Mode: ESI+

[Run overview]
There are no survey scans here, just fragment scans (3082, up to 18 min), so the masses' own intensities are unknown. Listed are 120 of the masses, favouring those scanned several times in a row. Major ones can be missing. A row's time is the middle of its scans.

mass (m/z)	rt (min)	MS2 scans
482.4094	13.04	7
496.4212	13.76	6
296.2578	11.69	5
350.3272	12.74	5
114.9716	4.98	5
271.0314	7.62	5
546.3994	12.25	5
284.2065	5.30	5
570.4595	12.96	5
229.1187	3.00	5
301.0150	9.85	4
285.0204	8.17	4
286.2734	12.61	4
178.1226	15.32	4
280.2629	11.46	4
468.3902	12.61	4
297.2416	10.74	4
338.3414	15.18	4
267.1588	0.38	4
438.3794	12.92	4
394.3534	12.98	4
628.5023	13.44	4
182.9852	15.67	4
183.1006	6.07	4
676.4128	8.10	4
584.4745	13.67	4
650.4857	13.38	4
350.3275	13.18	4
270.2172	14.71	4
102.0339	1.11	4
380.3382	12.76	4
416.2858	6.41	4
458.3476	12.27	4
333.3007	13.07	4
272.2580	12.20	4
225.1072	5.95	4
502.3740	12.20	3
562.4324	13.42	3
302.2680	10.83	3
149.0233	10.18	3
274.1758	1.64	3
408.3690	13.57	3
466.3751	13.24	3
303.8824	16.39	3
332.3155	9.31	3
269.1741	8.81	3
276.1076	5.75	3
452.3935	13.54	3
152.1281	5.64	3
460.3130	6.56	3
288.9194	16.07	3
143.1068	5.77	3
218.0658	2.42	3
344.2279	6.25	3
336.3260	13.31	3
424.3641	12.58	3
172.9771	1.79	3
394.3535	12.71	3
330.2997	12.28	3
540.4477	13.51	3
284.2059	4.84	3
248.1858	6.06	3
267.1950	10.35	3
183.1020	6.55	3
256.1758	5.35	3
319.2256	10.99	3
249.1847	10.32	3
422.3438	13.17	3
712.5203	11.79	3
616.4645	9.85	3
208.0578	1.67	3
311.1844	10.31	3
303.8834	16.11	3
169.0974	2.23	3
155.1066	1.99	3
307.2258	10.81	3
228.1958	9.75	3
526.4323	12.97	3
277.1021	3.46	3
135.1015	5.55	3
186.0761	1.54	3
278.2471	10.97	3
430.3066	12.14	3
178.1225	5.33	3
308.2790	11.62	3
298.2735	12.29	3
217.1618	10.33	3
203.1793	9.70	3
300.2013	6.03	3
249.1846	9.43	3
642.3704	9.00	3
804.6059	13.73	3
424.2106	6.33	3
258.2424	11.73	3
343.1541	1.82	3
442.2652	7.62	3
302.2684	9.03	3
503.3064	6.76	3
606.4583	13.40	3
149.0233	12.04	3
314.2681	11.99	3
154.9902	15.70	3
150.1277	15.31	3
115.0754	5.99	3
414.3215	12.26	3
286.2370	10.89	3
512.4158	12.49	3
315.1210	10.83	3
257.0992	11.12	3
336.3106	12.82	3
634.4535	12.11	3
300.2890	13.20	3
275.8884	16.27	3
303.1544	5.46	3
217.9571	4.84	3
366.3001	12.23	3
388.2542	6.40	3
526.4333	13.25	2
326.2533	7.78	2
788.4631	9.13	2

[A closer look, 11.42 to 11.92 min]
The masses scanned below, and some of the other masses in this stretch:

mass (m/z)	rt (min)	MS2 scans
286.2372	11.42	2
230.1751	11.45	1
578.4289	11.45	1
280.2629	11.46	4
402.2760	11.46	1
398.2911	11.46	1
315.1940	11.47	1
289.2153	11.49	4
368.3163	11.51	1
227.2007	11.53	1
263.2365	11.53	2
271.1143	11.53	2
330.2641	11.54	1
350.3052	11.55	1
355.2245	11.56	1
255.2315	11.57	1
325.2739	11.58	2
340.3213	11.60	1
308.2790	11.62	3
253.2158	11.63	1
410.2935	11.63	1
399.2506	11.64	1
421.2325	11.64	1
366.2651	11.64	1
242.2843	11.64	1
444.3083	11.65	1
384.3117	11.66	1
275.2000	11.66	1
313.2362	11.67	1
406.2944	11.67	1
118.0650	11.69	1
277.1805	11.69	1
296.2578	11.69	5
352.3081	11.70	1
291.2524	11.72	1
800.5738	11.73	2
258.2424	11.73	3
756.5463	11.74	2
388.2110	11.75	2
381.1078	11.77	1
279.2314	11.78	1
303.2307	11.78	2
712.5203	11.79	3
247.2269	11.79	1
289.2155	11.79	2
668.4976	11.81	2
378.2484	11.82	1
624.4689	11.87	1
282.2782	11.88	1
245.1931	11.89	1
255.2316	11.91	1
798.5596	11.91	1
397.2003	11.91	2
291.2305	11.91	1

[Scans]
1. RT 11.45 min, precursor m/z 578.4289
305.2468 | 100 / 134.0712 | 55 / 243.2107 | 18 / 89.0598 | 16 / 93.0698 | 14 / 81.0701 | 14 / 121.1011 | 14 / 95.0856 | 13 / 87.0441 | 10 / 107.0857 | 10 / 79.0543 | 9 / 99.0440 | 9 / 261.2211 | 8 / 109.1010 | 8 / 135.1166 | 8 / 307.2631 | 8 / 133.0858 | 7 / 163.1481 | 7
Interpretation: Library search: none. Formula: undetermined. Small ions: 163.1481 C12H19+, 135.1166 C10H15+, 121.1011 C9H13+, 109.1010 C8H13+, 107.0857 C8H11+, 95.0856 C7H11+, 93.0698 C7H9+, 89.0598 C4H9O2+, 87.0441 C4H7O2+, 81.0701 C6H9+, 79.0543 C6H7+.

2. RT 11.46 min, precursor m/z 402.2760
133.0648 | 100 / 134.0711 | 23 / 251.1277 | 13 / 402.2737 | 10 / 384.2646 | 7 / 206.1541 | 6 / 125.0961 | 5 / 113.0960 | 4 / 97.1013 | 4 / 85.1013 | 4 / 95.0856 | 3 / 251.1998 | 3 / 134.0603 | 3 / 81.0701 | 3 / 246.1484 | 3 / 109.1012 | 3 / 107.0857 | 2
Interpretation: Likely formula C23H35N3O3 ([M+H]+, ion C23H36N3O3+). Estimated probability 0.79.
Peak assignments: m/z 125.0961 C8H13O+ | m/z 133.0648 C9H9O+ | m/z 206.1541 C13H20NO+ (loss of C10H16N2O2) | m/z 251.1277 C12H17N3O3+• | m/z 384.2646 C23H34N3O2+ (loss of H2O) | m/z 402.2737 precursor

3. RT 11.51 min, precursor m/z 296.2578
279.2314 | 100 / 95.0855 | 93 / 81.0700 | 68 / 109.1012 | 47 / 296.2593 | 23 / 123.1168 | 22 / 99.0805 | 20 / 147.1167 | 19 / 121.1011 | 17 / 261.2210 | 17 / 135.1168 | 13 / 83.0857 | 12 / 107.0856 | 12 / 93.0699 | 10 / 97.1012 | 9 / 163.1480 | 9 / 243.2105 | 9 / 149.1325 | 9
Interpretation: Composition C18H34NO2+; not identified further. Estimated probability 1.00.
Peak assignments: m/z 81.0700 C6H9+ | m/z 83.0857 C6H11+ | m/z 93.0699 C7H9+ | m/z 95.0855 C7H11+ | m/z 97.1012 C7H13+ (loss of C11H21NO2) | m/z 99.0805 C6H11O+ (loss of C12H23NO) | m/z 107.0856 C8H11+ (loss of C10H23NO2) | m/z 109.1012 C8H13+ (loss of C10H21NO2) | m/z 121.1011 C9H13+ (loss of C9H21NO2) | m/z 123.1168 C9H15+ (loss of C9H19NO2) | m/z 135.1168 C10H15+ (loss of C8H19NO2) | m/z 147.1167 C11H15+ | m/z 149.1325 C11H17+ (loss of C7H17NO2) | m/z 163.1480 C12H19+ (loss of C6H15NO2) | m/z 243.2105 C18H27+ (loss of 2 H2O + NH3) | m/z 261.2210 C18H29O+ (loss of H2O + NH3) | m/z 279.2314 C18H31O2+ (loss of NH3) | m/z 296.2593 precursor

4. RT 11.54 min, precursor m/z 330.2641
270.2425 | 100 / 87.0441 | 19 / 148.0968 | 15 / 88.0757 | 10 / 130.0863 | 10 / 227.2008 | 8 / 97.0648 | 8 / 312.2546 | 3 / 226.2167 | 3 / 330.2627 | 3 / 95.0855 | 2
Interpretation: [M+H]+ of C18H35NO4; a weak lead is 2-[dodecanoyl(2-hydroxyethyl)amino]ethyl acetate, CCCCCCCCCCCC(=O)N(CCO)CCOC(C)=O or something close to it. Estimated probability 0.53. Likely class: Fatty Acyls.
Peak assignments: m/z 87.0441 C4H7O2+ | m/z 88.0757 C4H10NO+ | m/z 97.0648 C6H9O+ | m/z 130.0863 C6H12NO2+ | m/z 148.0968 C6H14NO3+ (loss of C12H22O) | m/z 227.2008 C14H27O2+ (loss of C4H9NO2) | m/z 270.2425 C16H32NO2+ (loss of C2H4O2) | m/z 330.2627 precursor

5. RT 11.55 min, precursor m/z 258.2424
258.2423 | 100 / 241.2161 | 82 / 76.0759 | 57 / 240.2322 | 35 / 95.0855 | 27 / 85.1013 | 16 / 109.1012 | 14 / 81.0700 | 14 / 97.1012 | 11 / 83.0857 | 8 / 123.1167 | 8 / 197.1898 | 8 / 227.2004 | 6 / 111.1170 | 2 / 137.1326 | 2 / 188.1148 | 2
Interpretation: Tentative: Lauric isopropanolamide (C15H31NO2, [M+H]+), CCCCCCCCCCCC(=O)NCC(C)O, or a close isomer. Chain, branch and double-bond positions are not determined. Belongs to Fatty Acyls.
Peak assignments: m/z 76.0759 C3H10NO+ (loss of C12H22O) | m/z 81.0700 C6H9+ | m/z 83.0857 C6H11+ (loss of C9H21NO2) | m/z 85.1013 C6H13+ (loss of C9H19NO2) | m/z 95.0855 C7H11+ | m/z 97.1012 C7H13+ (loss of C8H19NO2) | m/z 109.1012 C8H13+ | m/z 123.1167 C9H15+ | m/z 240.2322 C15H30NO+ (loss of H2O) | m/z 241.2161 C15H29O2+ (loss of NH3) | m/z 258.2423 precursor

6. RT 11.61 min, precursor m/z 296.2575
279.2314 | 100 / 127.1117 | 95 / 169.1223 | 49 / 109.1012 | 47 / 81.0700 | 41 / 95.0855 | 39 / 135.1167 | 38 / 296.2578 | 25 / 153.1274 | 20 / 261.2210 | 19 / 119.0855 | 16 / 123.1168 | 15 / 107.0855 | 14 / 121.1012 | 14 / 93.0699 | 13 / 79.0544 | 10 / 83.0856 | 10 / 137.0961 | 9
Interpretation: Composition C18H34NO2+; not identified further. Estimated probability 0.98.
Peak assignments: m/z 79.0544 C6H7+ | m/z 81.0700 C6H9+ | m/z 83.0856 C6H11+ | m/z 93.0699 C7H9+ | m/z 95.0855 C7H11+ | m/z 107.0855 C8H11+ (loss of C10H23NO2) | m/z 109.1012 C8H13+ (loss of C10H21NO2) | m/z 119.0855 C9H11+ | m/z 121.1012 C9H13+ (loss of C9H21NO2) | m/z 123.1168 C9H15+ (loss of C9H19NO2) | m/z 127.1117 C8H15O+ (loss of C10H19NO) | m/z 135.1167 C10H15+ (loss of C8H19NO2) | m/z 137.0961 C9H13O+ (loss of C9H21NO) | m/z 153.1274 C10H17O+ (loss of C8H17NO) | m/z 169.1223 C10H17O2+ (loss of C8H17N) | m/z 261.2210 C18H29O+ (loss of H2O + NH3) | m/z 279.2314 C18H31O2+ (loss of NH3) | m/z 296.2578 precursor

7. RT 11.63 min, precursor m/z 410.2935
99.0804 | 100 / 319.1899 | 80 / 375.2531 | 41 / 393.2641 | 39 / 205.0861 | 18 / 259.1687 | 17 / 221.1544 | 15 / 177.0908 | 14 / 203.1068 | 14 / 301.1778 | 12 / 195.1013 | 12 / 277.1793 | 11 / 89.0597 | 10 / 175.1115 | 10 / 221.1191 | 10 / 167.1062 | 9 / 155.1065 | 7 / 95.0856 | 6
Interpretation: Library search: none. Formula: undetermined. Small ions: 95.0856 C7H11+, 89.0597 C4H9O2+.

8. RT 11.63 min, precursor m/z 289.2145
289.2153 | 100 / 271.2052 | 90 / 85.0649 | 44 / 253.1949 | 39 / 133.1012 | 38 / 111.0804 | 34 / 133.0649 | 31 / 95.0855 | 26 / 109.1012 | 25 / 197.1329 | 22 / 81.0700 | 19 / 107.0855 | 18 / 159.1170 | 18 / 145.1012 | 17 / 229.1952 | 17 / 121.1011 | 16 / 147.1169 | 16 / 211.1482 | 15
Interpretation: Composition C19H29O2+; not identified further. Estimated probability 1.00.
Peak assignments: m/z 81.0700 C6H9+ | m/z 85.0649 C5H9O+ | m/z 95.0855 C7H11+ (loss of C12H18O2) | m/z 107.0855 C8H11+ (loss of C11H18O2) | m/z 109.1012 C8H13+ (loss of C11H16O2) | m/z 111.0804 C7H11O+ (loss of C12H18O) | m/z 121.1011 C9H13+ (loss of C10H16O2) | m/z 133.0649 C9H9O+ (loss of C10H20O) | m/z 133.1012 C10H13+ (loss of C9H16O2) | m/z 145.1012 C11H13+ (loss of C8H16O2) | m/z 147.1169 C11H15+ (loss of C8H14O2) | m/z 159.1170 C12H15+ (loss of C7H14O2) | m/z 211.1482 C16H19+ | m/z 229.1952 C17H25+ (loss of C2H4O2) | m/z 253.1949 C19H25+ (loss of 2 H2O) | m/z 271.2052 C19H27O+ (loss of H2O) | m/z 289.2153 precursor

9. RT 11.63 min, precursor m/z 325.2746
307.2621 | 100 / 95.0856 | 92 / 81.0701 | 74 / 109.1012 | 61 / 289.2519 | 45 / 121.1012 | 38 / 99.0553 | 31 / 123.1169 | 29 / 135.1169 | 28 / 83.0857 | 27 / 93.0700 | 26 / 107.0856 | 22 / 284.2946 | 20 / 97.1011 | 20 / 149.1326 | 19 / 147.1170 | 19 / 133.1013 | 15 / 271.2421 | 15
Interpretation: Level 3: related to FA 20:2, with +O (+15.9949 Da). That gives C20H36O3 ([M+H]+). Suggests an extra oxygen (hydroxylated or oxidized form). The formula is firmer than the structure.
Peak assignments: m/z 81.0701 C6H9+ | m/z 83.0857 C6H11+ | m/z 93.0700 C7H9+ | m/z 95.0856 C7H11+ | m/z 97.1011 C7H13+ | m/z 107.0856 C8H11+ | m/z 109.1012 C8H13+ | m/z 121.1012 C9H13+ | m/z 123.1169 C9H15+ | m/z 133.1013 C10H13+ | m/z 135.1169 C10H15+ (loss of C10H22O3) | m/z 147.1170 C11H15+ | m/z 149.1326 C11H17+ (loss of C9H20O3) | m/z 289.2519 C20H33O+ (loss of 2 H2O) | m/z 307.2621 C20H35O2+ (loss of H2O)

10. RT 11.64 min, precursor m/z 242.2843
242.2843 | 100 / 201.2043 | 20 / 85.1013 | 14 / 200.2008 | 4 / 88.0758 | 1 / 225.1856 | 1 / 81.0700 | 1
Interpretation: Composition C16H36N+; not identified further.

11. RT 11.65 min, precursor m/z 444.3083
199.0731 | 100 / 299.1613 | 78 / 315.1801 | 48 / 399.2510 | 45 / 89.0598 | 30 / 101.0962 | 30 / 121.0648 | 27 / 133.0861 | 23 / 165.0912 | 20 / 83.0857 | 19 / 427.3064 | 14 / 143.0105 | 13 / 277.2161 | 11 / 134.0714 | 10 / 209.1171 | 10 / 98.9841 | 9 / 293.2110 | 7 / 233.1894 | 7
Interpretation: Best ion formula, uncertain: C20H47NO7P+. A better scan would help confirm this. Estimated probability 0.83.
Peak assignments: m/z 83.0857 C6H11+ | m/z 89.0598 C4H9O2+ | m/z 98.9841 H4O4P+ | m/z 101.0962 C6H13O+ | m/z 121.0648 C8H9O+ | m/z 133.0861 C6H13O3+ | m/z 143.0105 C2H8O5P+ | m/z 165.0912 C10H13O2+ | m/z 199.0731 C6H16O5P+ | m/z 209.1171 C12H17O3+ | m/z 233.1894 C16H25O+ | m/z 277.2161 C18H29O2+ | m/z 293.2110 C18H29O3+ | m/z 299.1613 C12H28O6P+ (loss of C8H19NO) | m/z 399.2510 C18H40O7P+ (loss of C2H7N)

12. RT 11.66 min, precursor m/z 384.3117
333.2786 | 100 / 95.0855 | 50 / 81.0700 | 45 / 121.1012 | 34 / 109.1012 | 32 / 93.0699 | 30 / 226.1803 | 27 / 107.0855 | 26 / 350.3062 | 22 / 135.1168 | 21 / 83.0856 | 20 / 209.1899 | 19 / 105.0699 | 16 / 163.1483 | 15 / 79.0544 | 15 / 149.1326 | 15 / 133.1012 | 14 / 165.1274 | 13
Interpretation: Composition C22H42NO4+; not identified further. Estimated probability 1.00.
Peak assignments: m/z 79.0544 C6H7+ | m/z 81.0700 C6H9+ | m/z 83.0856 C6H11+ | m/z 93.0699 C7H9+ | m/z 95.0855 C7H11+ | m/z 105.0699 C8H9+ | m/z 107.0855 C8H11+ | m/z 109.1012 C8H13+ | m/z 121.1012 C9H13+ | m/z 133.1012 C10H13+ | m/z 135.1168 C10H15+ | m/z 149.1326 C11H17+ | m/z 163.1483 C12H19+ | m/z 165.1274 C11H17O+ | m/z 209.1899 C14H25O+ (loss of C8H17NO3) | m/z 226.1803 C13H24NO2+ (loss of C9H18O2)

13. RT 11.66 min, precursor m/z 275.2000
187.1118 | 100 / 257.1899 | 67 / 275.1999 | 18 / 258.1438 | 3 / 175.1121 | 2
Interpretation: Composition C18H27O2+; not identified further. Estimated probability 0.99.
Peak assignments: m/z 187.1118 C13H15O+ (loss of C5H12O) | m/z 257.1899 C18H25O+ (loss of H2O) | m/z 275.1999 precursor

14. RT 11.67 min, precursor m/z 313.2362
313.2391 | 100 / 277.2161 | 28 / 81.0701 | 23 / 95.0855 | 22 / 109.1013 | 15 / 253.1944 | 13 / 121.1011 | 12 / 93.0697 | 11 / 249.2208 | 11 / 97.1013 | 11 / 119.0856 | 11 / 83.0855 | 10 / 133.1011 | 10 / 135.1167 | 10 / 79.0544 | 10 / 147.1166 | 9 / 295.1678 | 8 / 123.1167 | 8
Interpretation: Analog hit: 8-hydroxy-8-(3-octyloxiran-2-yl)octanoic acid | CCCCCCCCC1OC1C(O)CCCCCCC(=O)O | [M+H]+ | delta -2.0157 | -H2. Formula C18H32O4, [M+H]+. The formula is firmer than the structure.
Peak assignments: m/z 79.0544 C6H7+ | m/z 81.0701 C6H9+ | m/z 83.0855 C6H11+ | m/z 93.0697 C7H9+ | m/z 95.0855 C7H11+ | m/z 97.1013 C7H13+ | m/z 109.1013 C8H13+ | m/z 119.0856 C9H11+ | m/z 121.1011 C9H13+ (loss of C9H20O4) | m/z 123.1167 C9H15+ (loss of C9H18O4) | m/z 133.1011 C10H13+ | m/z 135.1167 C10H15+ (loss of C8H18O4) | m/z 147.1166 C11H15+ | m/z 249.2208 C17H29O+ (loss of CH2O2 + H2O) | m/z 277.2161 C18H29O2+ (loss of 2 H2O) | m/z 313.2391 precursor

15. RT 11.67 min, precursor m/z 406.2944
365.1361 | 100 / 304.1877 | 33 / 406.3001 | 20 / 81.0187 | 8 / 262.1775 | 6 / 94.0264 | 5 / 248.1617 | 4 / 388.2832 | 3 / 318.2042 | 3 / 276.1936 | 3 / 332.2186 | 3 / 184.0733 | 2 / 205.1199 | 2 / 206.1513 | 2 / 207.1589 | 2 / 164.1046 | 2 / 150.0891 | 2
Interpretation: Best ion formula, uncertain: C24H40NO4+. A better scan would help confirm this. Some main peaks are unassigned, so the spectrum may be mixed.

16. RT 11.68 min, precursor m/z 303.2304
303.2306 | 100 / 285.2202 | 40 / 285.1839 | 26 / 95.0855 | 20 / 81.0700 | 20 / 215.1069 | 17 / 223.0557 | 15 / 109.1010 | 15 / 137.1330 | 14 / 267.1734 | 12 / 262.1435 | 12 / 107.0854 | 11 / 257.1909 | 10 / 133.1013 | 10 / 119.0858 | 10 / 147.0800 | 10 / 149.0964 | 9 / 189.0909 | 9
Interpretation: Best ion formula, uncertain: C20H31O2+. Estimated probability 0.89.
Peak assignments: m/z 81.0700 C6H9+ | m/z 95.0855 C7H11+ | m/z 107.0854 C8H11+ (loss of C12H20O2) | m/z 109.1010 C8H13+ (loss of C12H18O2) | m/z 119.0858 C9H11+ (loss of C11H20O2) | m/z 133.1013 C10H13+ (loss of C10H18O2) | m/z 137.1330 C10H17+ (loss of C10H14O2) | m/z 147.0800 C10H11O+ (loss of C10H20O) | m/z 149.0964 C10H13O+ (loss of C10H18O) | m/z 189.0909 C12H13O2+ (loss of C8H18) | m/z 257.1909 C18H25O+ (loss of C2H6O) | m/z 285.2202 C20H29O+ (loss of H2O) | m/z 303.2306 precursor

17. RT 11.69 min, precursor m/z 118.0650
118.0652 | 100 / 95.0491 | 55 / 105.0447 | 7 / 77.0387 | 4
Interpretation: Best ion formula, uncertain: C8H8N+.

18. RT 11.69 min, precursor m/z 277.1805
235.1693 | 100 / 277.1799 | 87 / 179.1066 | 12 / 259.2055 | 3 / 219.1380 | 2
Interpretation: Likely formula C17H24O3 ([M+H]+, ion C17H25O3+). Estimated probability 0.74.
Possible structures for C17H24O3 [M+H]+ (probability): (3,6-ditert-butyl-2-formylphenyl) acetate, CC(=O)Oc1c(C(C)(C)C)ccc(C(C)(C)C)c1C=O: 0.09 | (2,6-ditert-butyl-4-formylphenyl) acetate, CC(=O)Oc1c(C(C)(C)C)cc(C=O)cc1C(C)(C)C: 0.04 | CC(=O)OC=C1C=C(C(C)(C)C)C(=O)C(C(C)(C)C)=C1: 0.03 | none of these: 0.84
Peak assignments: m/z 179.1066 C11H15O2+ (loss of C6H10O) | m/z 235.1693 C15H23O2+ (loss of C2H2O) | m/z 277.1799 precursor

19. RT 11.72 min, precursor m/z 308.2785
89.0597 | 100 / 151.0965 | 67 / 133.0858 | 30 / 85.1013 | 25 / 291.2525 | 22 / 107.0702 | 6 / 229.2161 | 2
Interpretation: [M+NH4]+ of C16H34O4; a weak lead is 2-[2-(2-decoxyethoxy)ethoxy]ethanol, CCCCCCCCCCOCCOCCOCCO or something close to it. Estimated probability 0.56. Likely class: Organooxygen compounds.
Peak assignments: m/z 85.1013 C6H13+ | m/z 107.0702 C4H11O3+ | m/z 151.0965 C6H15O4+ (loss of C10H23N) | m/z 291.2525 C16H35O4+ (loss of NH3)

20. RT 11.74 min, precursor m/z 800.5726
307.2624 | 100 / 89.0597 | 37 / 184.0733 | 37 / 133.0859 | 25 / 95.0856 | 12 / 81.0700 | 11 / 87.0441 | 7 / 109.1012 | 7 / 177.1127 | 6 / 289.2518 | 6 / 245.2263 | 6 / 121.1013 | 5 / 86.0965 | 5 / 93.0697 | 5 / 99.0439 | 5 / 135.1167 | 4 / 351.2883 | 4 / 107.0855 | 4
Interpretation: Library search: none. Formula: undetermined. Small ions: 109.1012 C8H13+, 95.0856 C7H11+, 89.0597 C4H9O2+, 87.0441 C4H7O2+, 81.0700 C6H9+.

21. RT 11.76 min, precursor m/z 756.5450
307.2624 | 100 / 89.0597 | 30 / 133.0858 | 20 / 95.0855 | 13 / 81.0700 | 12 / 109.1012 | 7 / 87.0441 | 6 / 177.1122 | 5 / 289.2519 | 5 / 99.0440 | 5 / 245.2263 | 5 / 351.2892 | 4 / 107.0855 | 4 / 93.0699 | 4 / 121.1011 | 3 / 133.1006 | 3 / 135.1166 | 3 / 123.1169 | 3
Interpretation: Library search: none. Ranked ion formulas (unconfirmed): C38H78NO13+, score 0.17. Small ions: 109.1012 C8H13+, 95.0855 C7H11+, 89.0597 C4H9O2+, 87.0441 C4H7O2+, 81.0700 C6H9+.

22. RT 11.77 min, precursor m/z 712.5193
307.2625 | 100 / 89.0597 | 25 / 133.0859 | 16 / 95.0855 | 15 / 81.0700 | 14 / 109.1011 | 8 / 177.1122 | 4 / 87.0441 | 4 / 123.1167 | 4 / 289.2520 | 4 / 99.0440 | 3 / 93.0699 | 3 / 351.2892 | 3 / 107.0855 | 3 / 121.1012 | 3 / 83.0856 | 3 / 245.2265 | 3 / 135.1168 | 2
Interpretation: Likely formula C36H70O12 ([M+NH4]+, ion C36H74NO12+). Estimated probability 0.80. Likely class: Fatty Acyls.
Possible structures for C36H70O12 [M+NH4]+ (probability): CCCCCCC(O)CC=CCCCCCCCC(=O)OCCOCCOCCOCCOCCOCCOCCOCCOCCO (in silico): 0.10 | none of these: 0.90
Peak assignments: m/z 81.0700 C6H9+ | m/z 89.0597 C4H9O2+ | m/z 95.0855 C7H11+ | m/z 109.1011 C8H13+ | m/z 133.0859 C6H13O3+ | m/z 177.1122 C8H17O4+ | m/z 307.2625 C20H35O2+

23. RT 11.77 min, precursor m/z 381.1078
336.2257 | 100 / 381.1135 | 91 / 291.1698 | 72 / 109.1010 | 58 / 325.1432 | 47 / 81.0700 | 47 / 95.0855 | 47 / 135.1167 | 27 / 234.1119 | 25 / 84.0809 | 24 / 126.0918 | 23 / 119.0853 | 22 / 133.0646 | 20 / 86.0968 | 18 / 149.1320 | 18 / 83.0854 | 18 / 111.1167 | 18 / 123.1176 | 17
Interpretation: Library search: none. Formula: undetermined. Small ions: 149.1320 C11H17+, 135.1167 C10H15+, 126.0918 C7H12NO+, 123.1176 C9H15+, 119.0853 C9H11+, 111.1167 C8H15+, 109.1010 C8H13+, 95.0855 C7H11+, 86.0968 C5H12N+, 84.0809 C5H10N+, 83.0854 C6H11+, 81.0700 C6H9+.

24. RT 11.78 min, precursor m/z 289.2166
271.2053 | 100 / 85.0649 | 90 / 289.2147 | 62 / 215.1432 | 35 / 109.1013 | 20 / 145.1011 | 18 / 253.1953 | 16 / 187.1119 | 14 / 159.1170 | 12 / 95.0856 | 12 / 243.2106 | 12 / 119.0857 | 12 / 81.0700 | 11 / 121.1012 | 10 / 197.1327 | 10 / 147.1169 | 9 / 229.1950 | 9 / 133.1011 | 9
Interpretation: Composition C19H29O2+; not identified further. Estimated probability 1.00.
Peak assignments: m/z 81.0700 C6H9+ | m/z 85.0649 C5H9O+ | m/z 95.0856 C7H11+ (loss of C12H18O2) | m/z 109.1013 C8H13+ (loss of C11H16O2) | m/z 119.0857 C9H11+ (loss of C10H18O2) | m/z 121.1012 C9H13+ (loss of C10H16O2) | m/z 133.1011 C10H13+ (loss of C9H16O2) | m/z 145.1011 C11H13+ (loss of C8H16O2) | m/z 147.1169 C11H15+ (loss of C8H14O2) | m/z 159.1170 C12H15+ (loss of C7H14O2) | m/z 187.1119 C13H15O+ (loss of C6H14O) | m/z 215.1432 C15H19O+ (loss of C4H10O) | m/z 229.1950 C17H25+ (loss of C2H4O2) | m/z 243.2106 C18H27+ (loss of CH2O2) | m/z 253.1953 C19H25+ (loss of 2 H2O) | m/z 271.2053 C19H27O+ (loss of H2O) | m/z 289.2147 precursor

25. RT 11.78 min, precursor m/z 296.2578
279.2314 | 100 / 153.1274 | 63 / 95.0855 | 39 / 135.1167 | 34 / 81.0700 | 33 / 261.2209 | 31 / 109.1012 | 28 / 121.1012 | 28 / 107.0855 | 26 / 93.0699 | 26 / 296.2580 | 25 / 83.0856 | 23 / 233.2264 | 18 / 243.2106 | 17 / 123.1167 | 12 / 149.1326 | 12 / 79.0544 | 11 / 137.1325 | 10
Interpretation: Composition C18H34NO2+; not identified further. Estimated probability 1.00.
Peak assignments: m/z 79.0544 C6H7+ | m/z 81.0700 C6H9+ | m/z 83.0856 C6H11+ | m/z 93.0699 C7H9+ | m/z 95.0855 C7H11+ | m/z 107.0855 C8H11+ (loss of C10H23NO2) | m/z 109.1012 C8H13+ (loss of C10H21NO2) | m/z 121.1012 C9H13+ (loss of C9H21NO2) | m/z 123.1167 C9H15+ (loss of C9H19NO2) | m/z 135.1167 C10H15+ (loss of C8H19NO2) | m/z 137.1325 C10H17+ (loss of C8H17NO2) | m/z 149.1326 C11H17+ (loss of C7H17NO2) | m/z 153.1274 C10H17O+ (loss of C8H17NO) | m/z 233.2264 C17H29+ (loss of CH5NO2) | m/z 243.2106 C18H27+ (loss of 2 H2O + NH3) | m/z 261.2209 C18H29O+ (loss of H2O + NH3) | m/z 279.2314 C18H31O2+ (loss of NH3) | m/z 296.2580 precursor

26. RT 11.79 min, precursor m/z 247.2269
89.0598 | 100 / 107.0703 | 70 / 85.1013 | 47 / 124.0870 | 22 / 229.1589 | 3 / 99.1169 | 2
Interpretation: [M+H]+ of C14H30O3; a weak lead is 2-(2-decoxyethoxy)ethanol, CCCCCCCCCCOCCOCCO or something close to it. Estimated probability 0.61. Likely class: Organooxygen compounds.
Peak assignments: m/z 85.1013 C6H13+ (loss of C8H18O3) | m/z 107.0703 C4H11O3+ (loss of C10H20)

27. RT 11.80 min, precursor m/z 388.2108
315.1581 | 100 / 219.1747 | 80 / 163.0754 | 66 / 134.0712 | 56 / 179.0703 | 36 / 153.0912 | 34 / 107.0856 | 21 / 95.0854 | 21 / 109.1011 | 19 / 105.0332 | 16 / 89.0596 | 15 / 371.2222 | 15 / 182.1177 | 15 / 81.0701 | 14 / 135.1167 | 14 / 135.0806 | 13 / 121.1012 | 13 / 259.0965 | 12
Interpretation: Best ion formula, uncertain: C22H30NO5+. A better scan would help confirm this. Estimated probability 0.88.
Peak assignments: m/z 81.0701 C6H9+ | m/z 95.0854 C7H11+ | m/z 105.0332 C7H5O+ | m/z 107.0856 C8H11+ | m/z 109.1011 C8H13+ | m/z 121.1012 C9H13+ | m/z 135.0806 C9H11O+ | m/z 135.1167 C10H15+ | m/z 153.0912 C9H13O2+ | m/z 163.0754 C10H11O2+ | m/z 179.0703 C10H11O3+ | m/z 182.1177 C10H16NO2+ | m/z 219.1747 C15H23O+ (loss of C7H7NO4) | m/z 259.0965 C15H15O4+ (loss of C7H15NO) | m/z 315.1581 C19H23O4+ (loss of C3H7NO)

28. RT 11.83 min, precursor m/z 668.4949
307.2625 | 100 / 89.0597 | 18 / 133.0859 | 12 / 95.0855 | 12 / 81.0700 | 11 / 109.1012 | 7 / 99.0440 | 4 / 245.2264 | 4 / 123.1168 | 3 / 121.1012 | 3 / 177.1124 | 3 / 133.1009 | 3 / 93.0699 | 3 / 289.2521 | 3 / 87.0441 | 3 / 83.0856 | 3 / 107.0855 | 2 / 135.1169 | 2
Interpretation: Likely formula C34H66O11 ([M+NH4]+, ion C34H70NO11+). Estimated probability 0.71.
Possible structures for C34H66O11 [M+NH4]+ (probability): CCCCCCC(O)CC=CCCCCCCCC(=O)OCCOCCOCCOCCOCCOCCOCCOCCO (in silico): 0.12 | none of these: 0.88
Peak assignments: m/z 81.0700 C6H9+ | m/z 89.0597 C4H9O2+ | m/z 95.0855 C7H11+ | m/z 99.0440 C5H7O2+ | m/z 109.1012 C8H13+ | m/z 133.0859 C6H13O3+ | m/z 245.2264 C18H29+ | m/z 307.2625 C20H35O2+

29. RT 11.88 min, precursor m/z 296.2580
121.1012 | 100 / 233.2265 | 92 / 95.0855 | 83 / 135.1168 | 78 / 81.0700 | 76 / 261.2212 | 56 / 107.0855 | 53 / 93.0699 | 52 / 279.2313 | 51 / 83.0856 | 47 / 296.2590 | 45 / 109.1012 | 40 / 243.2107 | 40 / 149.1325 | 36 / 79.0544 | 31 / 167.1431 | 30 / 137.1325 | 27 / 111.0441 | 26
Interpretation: Composition C18H34NO2+; not identified further. Estimated probability 0.98.
Peak assignments: m/z 79.0544 C6H7+ | m/z 81.0700 C6H9+ | m/z 83.0856 C6H11+ | m/z 93.0699 C7H9+ | m/z 95.0855 C7H11+ | m/z 107.0855 C8H11+ (loss of C10H23NO2) | m/z 109.1012 C8H13+ (loss of C10H21NO2) | m/z 111.0441 C6H7O2+ (loss of C12H27N) | m/z 121.1012 C9H13+ (loss of C9H21NO2) | m/z 135.1168 C10H15+ (loss of C8H19NO2) | m/z 137.1325 C10H17+ (loss of C8H17NO2) | m/z 149.1325 C11H17+ (loss of C7H17NO2) | m/z 167.1431 C11H19O+ (loss of C7H15NO) | m/z 233.2265 C17H29+ (loss of CH5NO2) | m/z 243.2107 C18H27+ (loss of 2 H2O + NH3) | m/z 261.2212 C18H29O+ (loss of H2O + NH3) | m/z 279.2313 C18H31O2+ (loss of NH3) | m/z 296.2590 precursor

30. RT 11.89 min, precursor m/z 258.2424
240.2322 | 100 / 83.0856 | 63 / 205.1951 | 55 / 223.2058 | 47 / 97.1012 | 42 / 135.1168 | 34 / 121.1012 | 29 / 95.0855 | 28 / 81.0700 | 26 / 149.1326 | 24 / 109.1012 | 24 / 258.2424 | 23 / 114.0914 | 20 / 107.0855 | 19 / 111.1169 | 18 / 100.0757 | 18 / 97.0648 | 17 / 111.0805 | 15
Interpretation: Composition C15H32NO2+; not identified further. Estimated probability 1.00.
Peak assignments: m/z 81.0700 C6H9+ | m/z 83.0856 C6H11+ (loss of C9H21NO2) | m/z 95.0855 C7H11+ | m/z 97.0648 C6H9O+ | m/z 97.1012 C7H13+ (loss of C8H19NO2) | m/z 100.0757 C5H10NO+ (loss of C10H22O) | m/z 107.0855 C8H11+ | m/z 109.1012 C8H13+ | m/z 111.0805 C7H11O+ | m/z 111.1169 C8H15+ (loss of C7H17NO2) | m/z 114.0914 C6H12NO+ (loss of C9H20O) | m/z 121.1012 C9H13+ | m/z 135.1168 C10H15+ | m/z 205.1951 C15H25+ (loss of 2 H2O + NH3) | m/z 223.2058 C15H27O+ (loss of H2O + NH3) | m/z 240.2322 C15H30NO+ (loss of H2O) | m/z 258.2424 precursor

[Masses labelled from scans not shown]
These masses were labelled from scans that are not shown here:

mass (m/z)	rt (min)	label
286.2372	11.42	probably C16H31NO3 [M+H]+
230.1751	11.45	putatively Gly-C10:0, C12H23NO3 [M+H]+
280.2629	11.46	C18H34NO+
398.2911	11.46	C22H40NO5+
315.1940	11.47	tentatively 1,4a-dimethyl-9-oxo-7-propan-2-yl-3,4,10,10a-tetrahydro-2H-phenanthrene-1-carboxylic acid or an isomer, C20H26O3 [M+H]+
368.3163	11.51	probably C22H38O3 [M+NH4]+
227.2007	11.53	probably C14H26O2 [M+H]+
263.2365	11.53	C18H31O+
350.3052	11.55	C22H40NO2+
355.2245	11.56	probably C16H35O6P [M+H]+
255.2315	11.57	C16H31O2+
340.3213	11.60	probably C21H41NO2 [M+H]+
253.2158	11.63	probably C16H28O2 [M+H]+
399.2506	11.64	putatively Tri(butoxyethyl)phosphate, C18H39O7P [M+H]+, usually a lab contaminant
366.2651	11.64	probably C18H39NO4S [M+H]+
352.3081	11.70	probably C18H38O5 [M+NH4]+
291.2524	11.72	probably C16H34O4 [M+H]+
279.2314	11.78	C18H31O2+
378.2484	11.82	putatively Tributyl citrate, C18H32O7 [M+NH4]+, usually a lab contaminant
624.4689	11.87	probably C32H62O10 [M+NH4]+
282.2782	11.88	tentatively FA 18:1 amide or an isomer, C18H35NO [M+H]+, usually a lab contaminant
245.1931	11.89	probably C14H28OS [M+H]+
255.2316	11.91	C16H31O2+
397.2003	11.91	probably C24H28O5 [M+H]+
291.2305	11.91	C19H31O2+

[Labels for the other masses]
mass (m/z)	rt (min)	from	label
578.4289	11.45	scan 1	unlabelled
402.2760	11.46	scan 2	probably C23H35N3O3 [M+H]+
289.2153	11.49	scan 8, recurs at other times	C19H29O2+ (perhaps background, or a peak's tail)
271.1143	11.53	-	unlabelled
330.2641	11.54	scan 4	tentatively 2-[dodecanoyl(2-hydroxyethyl)amino]ethyl acetate or an isomer, C18H35NO4 [M+H]+, usually a lab contaminant
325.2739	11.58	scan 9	probably C20H36O3 [M+H]+
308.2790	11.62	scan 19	tentatively 2-[2-(2-decoxyethoxy)ethoxy]ethanol or an isomer, C16H34O4 [M+NH4]+, usually a lab contaminant
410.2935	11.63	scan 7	unlabelled
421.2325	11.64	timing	probably [M+Na]+ of the molecule that gives 399.2506 (putatively Tri(butoxyethyl)phosphate), usually a lab contaminant
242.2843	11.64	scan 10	probably C16H36N+
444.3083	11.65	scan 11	tentatively C20H47NO7P+
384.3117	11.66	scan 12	C22H42NO4+
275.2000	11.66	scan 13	C18H27O2+
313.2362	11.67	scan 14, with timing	probably C18H32O4 [M+H]+, though it may just be [M+Na]+ of the molecule that gives 308.2790 (tentatively 2-[2-(2-decoxyethoxy)ethoxy]ethanol or an isomer), usually a lab contaminant
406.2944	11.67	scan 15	tentatively C24H40NO4+ (the spectrum may be mixed)
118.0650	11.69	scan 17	tentatively C8H8N+
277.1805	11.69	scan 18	probably C17H24O3 [M+H]+
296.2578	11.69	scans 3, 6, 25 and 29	C18H34NO2+
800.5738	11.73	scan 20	unlabelled
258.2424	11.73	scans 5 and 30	tentatively Lauric isopropanolamide or an isomer, C15H31NO2 [M+H]+
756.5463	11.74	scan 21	unlabelled
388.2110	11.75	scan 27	tentatively C22H30NO5+
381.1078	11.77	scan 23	unlabelled
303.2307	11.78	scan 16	tentatively C20H31O2+
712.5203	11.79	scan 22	probably C36H70O12 [M+NH4]+
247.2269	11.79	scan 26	tentatively 2-(2-decoxyethoxy)ethanol or an isomer, C14H30O3 [M+H]+, usually a lab contaminant
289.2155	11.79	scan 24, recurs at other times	C19H29O2+ (perhaps background, or a peak's tail)
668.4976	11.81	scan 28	probably C34H66O11 [M+NH4]+
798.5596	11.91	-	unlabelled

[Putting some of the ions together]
- At 11.64 min, 2 masses probably come from one molecule, putatively Tri(butoxyethyl)phosphate (C18H39O7P), usually a lab contaminant: 399.2506 [M+H]+ and 421.2325 [M+Na]+.